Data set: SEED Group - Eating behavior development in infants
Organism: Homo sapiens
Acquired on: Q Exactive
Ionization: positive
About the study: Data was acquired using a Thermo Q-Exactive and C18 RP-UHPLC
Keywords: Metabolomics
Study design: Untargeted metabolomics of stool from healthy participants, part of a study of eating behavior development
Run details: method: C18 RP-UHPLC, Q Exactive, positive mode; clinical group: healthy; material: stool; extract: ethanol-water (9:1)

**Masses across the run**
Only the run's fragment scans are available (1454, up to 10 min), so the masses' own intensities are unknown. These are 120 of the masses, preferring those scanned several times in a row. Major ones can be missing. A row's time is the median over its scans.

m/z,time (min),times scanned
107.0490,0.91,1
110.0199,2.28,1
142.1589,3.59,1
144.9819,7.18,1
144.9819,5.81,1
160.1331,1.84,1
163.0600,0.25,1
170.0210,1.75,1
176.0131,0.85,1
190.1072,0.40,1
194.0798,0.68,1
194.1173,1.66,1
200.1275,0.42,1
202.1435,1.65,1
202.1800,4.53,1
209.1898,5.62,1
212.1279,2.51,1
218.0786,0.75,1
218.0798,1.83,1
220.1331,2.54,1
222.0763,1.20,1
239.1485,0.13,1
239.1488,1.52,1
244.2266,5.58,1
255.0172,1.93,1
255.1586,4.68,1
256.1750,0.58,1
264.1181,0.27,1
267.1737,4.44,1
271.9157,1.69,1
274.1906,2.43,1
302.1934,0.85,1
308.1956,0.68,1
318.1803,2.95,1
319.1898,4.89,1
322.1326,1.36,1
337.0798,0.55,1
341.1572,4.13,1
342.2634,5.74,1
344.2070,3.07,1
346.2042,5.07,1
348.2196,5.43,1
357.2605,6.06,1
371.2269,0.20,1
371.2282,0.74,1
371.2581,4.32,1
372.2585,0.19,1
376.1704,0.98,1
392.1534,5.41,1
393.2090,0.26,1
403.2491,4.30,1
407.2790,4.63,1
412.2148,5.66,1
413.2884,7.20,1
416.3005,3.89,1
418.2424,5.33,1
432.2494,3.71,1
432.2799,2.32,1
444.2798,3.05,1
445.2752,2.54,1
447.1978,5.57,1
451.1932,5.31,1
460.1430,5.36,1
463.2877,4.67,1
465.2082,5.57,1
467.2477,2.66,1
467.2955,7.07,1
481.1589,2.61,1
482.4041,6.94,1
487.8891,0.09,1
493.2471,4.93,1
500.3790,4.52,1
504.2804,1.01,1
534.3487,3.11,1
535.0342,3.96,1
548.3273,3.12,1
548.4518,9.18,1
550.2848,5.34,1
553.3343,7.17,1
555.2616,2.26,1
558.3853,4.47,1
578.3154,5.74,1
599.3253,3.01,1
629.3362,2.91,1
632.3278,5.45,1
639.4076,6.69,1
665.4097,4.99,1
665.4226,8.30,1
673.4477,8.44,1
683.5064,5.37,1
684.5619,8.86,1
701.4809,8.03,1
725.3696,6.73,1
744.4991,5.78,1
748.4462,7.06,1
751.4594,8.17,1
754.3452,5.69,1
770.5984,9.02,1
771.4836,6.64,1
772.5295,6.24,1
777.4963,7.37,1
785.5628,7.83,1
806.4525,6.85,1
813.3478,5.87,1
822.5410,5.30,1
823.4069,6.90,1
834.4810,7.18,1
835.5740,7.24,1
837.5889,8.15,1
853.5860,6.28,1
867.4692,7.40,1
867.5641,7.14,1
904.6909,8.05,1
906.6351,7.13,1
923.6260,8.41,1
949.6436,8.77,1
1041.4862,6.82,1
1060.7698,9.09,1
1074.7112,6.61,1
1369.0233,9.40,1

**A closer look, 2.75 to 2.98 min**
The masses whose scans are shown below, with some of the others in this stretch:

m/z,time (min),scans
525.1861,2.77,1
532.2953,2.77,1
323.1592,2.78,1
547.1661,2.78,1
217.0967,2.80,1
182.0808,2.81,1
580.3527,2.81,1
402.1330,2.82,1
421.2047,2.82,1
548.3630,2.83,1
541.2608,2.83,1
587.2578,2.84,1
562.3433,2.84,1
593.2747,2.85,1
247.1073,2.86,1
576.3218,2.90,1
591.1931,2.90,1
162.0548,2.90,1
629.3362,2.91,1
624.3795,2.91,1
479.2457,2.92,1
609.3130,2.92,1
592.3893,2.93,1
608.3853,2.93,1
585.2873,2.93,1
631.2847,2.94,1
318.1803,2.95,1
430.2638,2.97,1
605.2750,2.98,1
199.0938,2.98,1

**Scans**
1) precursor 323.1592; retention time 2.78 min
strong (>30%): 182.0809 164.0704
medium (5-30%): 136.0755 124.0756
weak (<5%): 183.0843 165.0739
Best ion formula, uncertain: C16H23N2O5+.
Peaks:
182.0809: C9H12NO3+
164.0704: C9H10NO2+
136.0755: C8H10NO+
124.0756: C7H10NO+

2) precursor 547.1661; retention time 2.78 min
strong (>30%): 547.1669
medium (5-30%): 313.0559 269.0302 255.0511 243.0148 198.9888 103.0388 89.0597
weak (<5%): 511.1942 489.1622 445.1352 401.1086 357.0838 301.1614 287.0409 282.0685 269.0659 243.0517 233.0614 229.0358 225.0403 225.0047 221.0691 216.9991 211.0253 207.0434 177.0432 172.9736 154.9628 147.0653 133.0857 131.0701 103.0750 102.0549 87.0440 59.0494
By mass alone: 131.0701 C6H11O3+, 103.0388 C4H7O3+, 102.0549 C4H8NO2+, 89.0597 C4H9O2+, 87.0440 C4H7O2+, 59.0494 C3H7O+. Commonly read as 89.0597 (polyethylene glycol unit), though other structures fit. No confident formula. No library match.

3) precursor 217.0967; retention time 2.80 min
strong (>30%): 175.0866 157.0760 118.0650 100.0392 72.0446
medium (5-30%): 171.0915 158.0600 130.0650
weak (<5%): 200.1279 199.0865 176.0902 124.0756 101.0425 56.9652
Tentatively N-Acetyl-beta-oxotryptamine, CC(=O)NCC(=O)c1c[nH]c2ccccc12 (C12H12N2O2, [M+H]+).
Ranked candidates for C12H12N2O2 [M+H]+:
N-Acetyl-beta-oxotryptamine, CC(=O)NCC(=O)c1c[nH]c2ccccc12: 70%
N-[(1S)-1-(1H-indol-3-yl)-2-oxoethyl]acetamide, CC(=O)NC(C=O)c1c[nH]c2ccccc12: 4%
none of these: 26%
Peaks:
175.0866: C10H11N2O+
171.0915: C11H11N2+
158.0600: C10H8NO+
157.0760: C10H9N2+
130.0650: C9H8N+
118.0650: C8H8N+
100.0392: C4H6NO2+
72.0446: C3H6NO+

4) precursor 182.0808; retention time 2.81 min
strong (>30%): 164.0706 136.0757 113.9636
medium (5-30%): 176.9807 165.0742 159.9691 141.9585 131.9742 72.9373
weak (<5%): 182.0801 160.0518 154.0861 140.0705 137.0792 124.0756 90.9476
C9H12NO3+; most likely C9H11NO3 as [M+H]+. No structure assigned.
Peaks:
182.0801: C9H12NO3+ (precursor)
164.0706: C9H10NO2+
136.0757: C8H10NO+

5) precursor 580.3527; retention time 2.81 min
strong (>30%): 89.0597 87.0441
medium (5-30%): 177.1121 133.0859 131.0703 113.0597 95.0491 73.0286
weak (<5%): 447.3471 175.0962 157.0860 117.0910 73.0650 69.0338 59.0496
Best ion formula, uncertain: C24H54NO14+. Class: Organooxygen compounds.
Ranked candidates for C24H50O14 [M+NH4]+:
OCCOCCOCCOCCOCCOCCOCCOCCOCCOCCOCCOCCOO: 20%
OCCOCCOCCOCCOCCOCCOOCCOCCOCCOCCOCCOCCO: 4%
none of these: 76%
Peaks:
177.1121: C8H17O4+
157.0860: C8H13O3+
131.0703: C6H11O3+
117.0910: C6H13O2+
113.0597: C6H9O2+
95.0491: C6H7O+
89.0597: C4H9O2+
87.0441: C4H7O2+
73.0286: C3H5O2+

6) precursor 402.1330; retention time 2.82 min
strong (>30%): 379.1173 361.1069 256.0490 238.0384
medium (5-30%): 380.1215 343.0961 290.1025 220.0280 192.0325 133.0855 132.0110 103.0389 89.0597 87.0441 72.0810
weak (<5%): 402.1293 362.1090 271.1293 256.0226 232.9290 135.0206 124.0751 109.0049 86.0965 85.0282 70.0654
By mass alone: 103.0389 C4H7O3+, 89.0597 C4H9O2+, 87.0441 C4H7O2+, 72.0810 C4H10N+. Commonly read as 89.0597 (polyethylene glycol unit), though other structures fit. No confident formula. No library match.

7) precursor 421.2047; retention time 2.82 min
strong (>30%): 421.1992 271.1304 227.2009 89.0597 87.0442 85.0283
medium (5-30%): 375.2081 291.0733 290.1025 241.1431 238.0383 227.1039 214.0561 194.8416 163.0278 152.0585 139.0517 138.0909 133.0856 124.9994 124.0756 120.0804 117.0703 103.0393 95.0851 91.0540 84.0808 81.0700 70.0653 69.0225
Mass differences fit C6H12O6 to 241.1431. By mass alone: 124.0756 C7H10NO+, 120.0804 C8H10N+, 117.0703 C9H9+, 103.0393 C4H7O3+, 95.0851 C7H11+, 91.0540 C7H7+, 89.0597 C4H9O2+, 87.0442 C4H7O2+, 85.0283 C4H5O2+, 84.0808 C5H10N+, 81.0700 C6H9+, 70.0653 C4H8N+. Commonly read as 89.0597 (polyethylene glycol unit), though other structures fit. No confident formula. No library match.

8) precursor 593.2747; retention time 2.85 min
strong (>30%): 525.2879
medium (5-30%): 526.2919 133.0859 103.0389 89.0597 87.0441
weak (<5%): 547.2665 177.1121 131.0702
By mass alone: 103.0389 C4H7O3+, 89.0597 C4H9O2+, 87.0441 C4H7O2+. Commonly read as 89.0597 (polyethylene glycol unit), though other structures fit. No confident formula. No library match.

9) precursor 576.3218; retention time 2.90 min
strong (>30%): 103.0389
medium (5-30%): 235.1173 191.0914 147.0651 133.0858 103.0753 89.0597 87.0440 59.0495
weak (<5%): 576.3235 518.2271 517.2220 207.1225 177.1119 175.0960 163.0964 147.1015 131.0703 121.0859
Tentatively COC(=O)CCOCCOCCOCCOCCOCCOCCOCCOCCOCCOCC(=O)O or a related isomer (C24H46O14, [M+NH4]+).
Ranked candidates for C24H46O14 [M+NH4]+:
COC(=O)CCOCCOCCOCCOCCOCCOCCOCCOCCOCCOCC(=O)O: 27%
O=CCOCCOCCOCCOCCOCCOCCOCCOCCOCCOCCOCC(=O)O: 14%
CC(=O)OCCOCCOCCOCCOCCOCCOCCOCCOCCOCCOCC(=O)O: 14%
COC(=O)COCCOCCOCCOCCOCCOCCOCCOCCOCCOCC(=O)OC: 4%
none of these: 41%
Peaks:
576.3235: C24H50NO14+ (precursor)
235.1173: C10H19O6+
191.0914: C8H15O5+
147.0651: C6H11O4+
131.0703: C6H11O3+
103.0753: C5H11O2+
103.0389: C4H7O3+
89.0597: C4H9O2+
87.0440: C4H7O2+
59.0495: C3H7O+

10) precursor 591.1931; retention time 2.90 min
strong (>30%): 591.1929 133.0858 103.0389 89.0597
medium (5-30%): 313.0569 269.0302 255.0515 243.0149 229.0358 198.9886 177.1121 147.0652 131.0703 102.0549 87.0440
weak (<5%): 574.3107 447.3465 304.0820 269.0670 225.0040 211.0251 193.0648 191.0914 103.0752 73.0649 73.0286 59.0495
By mass alone: 147.0652 C6H11O4+, 131.0703 C6H11O3+, 103.0752 C5H11O2+, 103.0389 C4H7O3+, 102.0549 C4H8NO2+, 89.0597 C4H9O2+, 87.0440 C4H7O2+. Commonly read as 89.0597 (polyethylene glycol unit), though other structures fit. No confident formula. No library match.

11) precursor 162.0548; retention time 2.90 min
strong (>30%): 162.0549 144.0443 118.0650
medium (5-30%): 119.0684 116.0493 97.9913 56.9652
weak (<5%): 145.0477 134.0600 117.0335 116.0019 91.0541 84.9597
C9H8NO2+; most likely C9H7NO2 as [M+H]+. No structure assigned.
Peaks:
162.0549: C9H8NO2+ (precursor)
144.0443: C9H6NO+
134.0600: C8H8NO+
118.0650: C8H8N+
117.0335: C8H5O+
116.0493: C8H6N+
91.0541: C7H7+

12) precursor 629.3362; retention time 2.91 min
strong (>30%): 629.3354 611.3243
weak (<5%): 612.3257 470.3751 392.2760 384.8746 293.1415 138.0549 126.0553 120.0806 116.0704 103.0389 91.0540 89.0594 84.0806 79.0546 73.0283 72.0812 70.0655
Mass differences fit H2O to 611.3243. By mass alone: 138.0549 C7H8NO2+, 126.0553 C6H8NO2+, 120.0806 C8H10N+, 116.0704 C5H10NO2+, 103.0389 C4H7O3+, 84.0806 C5H10N+, 79.0546 C6H7+, 73.0283 C3H5O2+, 70.0655 C4H8N+. Tentative formulas, best first: C33H49N4O6S+, score 0.18. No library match.

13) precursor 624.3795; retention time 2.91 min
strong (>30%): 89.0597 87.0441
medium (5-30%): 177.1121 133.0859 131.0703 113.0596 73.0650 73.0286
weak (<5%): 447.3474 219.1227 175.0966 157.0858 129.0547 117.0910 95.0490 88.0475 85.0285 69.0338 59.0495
By mass alone: 131.0703 C6H11O3+, 113.0596 C6H9O2+, 89.0597 C4H9O2+, 87.0441 C4H7O2+, 73.0650 C4H9O+, 73.0286 C3H5O2+. Commonly read as 89.0597 (polyethylene glycol unit), though other structures fit. No confident formula. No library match.

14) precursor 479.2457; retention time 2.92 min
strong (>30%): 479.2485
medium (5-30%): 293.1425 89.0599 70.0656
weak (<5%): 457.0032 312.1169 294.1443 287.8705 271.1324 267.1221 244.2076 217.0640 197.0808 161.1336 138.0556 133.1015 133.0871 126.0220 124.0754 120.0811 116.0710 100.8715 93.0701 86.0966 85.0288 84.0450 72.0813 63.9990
By mass alone: 124.0754 C7H10NO+, 120.0811 C8H10N+, 116.0710 C5H10NO2+, 89.0599 C4H9O2+, 85.0288 C4H5O2+, 84.0450 C4H6NO+, 70.0656 C4H8N+. Commonly read as 89.0599 (polyethylene glycol unit), 70.0656 (proline immonium), though other structures fit. No confident formula. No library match.

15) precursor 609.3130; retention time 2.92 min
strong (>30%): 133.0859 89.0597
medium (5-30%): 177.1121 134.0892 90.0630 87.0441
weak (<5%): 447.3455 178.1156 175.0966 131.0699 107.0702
By mass alone: 89.0597 C4H9O2+, 87.0441 C4H7O2+. Commonly read as 89.0597 (polyethylene glycol unit), though other structures fit. Tentative formulas, best first: C32H46N2NaO8+, score 0.10. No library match.

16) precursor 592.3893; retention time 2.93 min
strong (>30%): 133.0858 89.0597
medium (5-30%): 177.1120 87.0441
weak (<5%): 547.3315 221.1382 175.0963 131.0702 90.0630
C26H58NO13+; most likely C26H54O13 as [M+NH4]+. No structure assigned. Class: Organooxygen compounds.
Ranked candidates for C26H54O13 [M+NH4]+:
CCOCCOCCOCCOCCOCCOCCOCCOCCOCCOCCOCCOCCO: 43%
OCCOCCOCCOCCOCCOCCCCOCCOCCOCCOCCOCCOCCO: 5%
none of these: 52%
Peaks:
177.1120: C8H17O4+
131.0702: C6H11O3+
89.0597: C4H9O2+
87.0441: C4H7O2+

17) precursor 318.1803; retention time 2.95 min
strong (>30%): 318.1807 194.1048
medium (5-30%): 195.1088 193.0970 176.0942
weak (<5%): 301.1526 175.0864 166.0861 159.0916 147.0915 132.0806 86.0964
Best ion formula, uncertain: C17H24N3O3+.
Peaks:
318.1807: C17H24N3O3+ (precursor)
194.1048: C10H14N2O2+•
193.0970: C10H13N2O2+
132.0806: C9H10N+

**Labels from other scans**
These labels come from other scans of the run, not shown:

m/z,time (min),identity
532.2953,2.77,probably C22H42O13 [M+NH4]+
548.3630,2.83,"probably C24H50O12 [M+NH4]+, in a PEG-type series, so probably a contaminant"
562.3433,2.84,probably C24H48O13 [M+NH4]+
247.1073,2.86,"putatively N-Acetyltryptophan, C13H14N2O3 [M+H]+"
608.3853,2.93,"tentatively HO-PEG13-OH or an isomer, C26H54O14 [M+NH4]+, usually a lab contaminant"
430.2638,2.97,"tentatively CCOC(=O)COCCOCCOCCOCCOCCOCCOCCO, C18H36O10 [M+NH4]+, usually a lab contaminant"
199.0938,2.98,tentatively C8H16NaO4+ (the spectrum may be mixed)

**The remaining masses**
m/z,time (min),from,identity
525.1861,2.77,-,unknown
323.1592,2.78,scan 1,tentatively C16H23N2O5+
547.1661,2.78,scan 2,unknown
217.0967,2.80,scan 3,"tentatively N-Acetyl-beta-oxotryptamine, C12H12N2O2 [M+H]+"
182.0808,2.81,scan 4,probably C9H11NO3 [M+H]+
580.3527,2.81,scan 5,"tentatively C24H54NO14+, in a PEG-type series, so probably a contaminant"
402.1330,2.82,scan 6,unknown
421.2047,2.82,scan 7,unknown
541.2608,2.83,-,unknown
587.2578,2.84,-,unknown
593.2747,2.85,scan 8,unknown
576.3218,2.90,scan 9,"tentatively COC(=O)CCOCCOCCOCCOCCOCCOCCOCCOCCOCCOCC(=O)O or an isomer, C24H46O14 [M+NH4]+, usually a lab contaminant"
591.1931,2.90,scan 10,unknown
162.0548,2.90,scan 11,probably C9H7NO2 [M+H]+
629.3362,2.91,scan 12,unknown
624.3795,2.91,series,"likely a PEG-type polymer or detergent, in a series with steps of C2H4O"
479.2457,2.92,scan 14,unknown
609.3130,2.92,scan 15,unknown
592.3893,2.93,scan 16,"probably C26H54O13 [M+NH4]+, in a PEG-type series, so probably a contaminant"
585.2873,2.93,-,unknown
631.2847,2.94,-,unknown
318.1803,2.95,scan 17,tentatively C17H24N3O3+
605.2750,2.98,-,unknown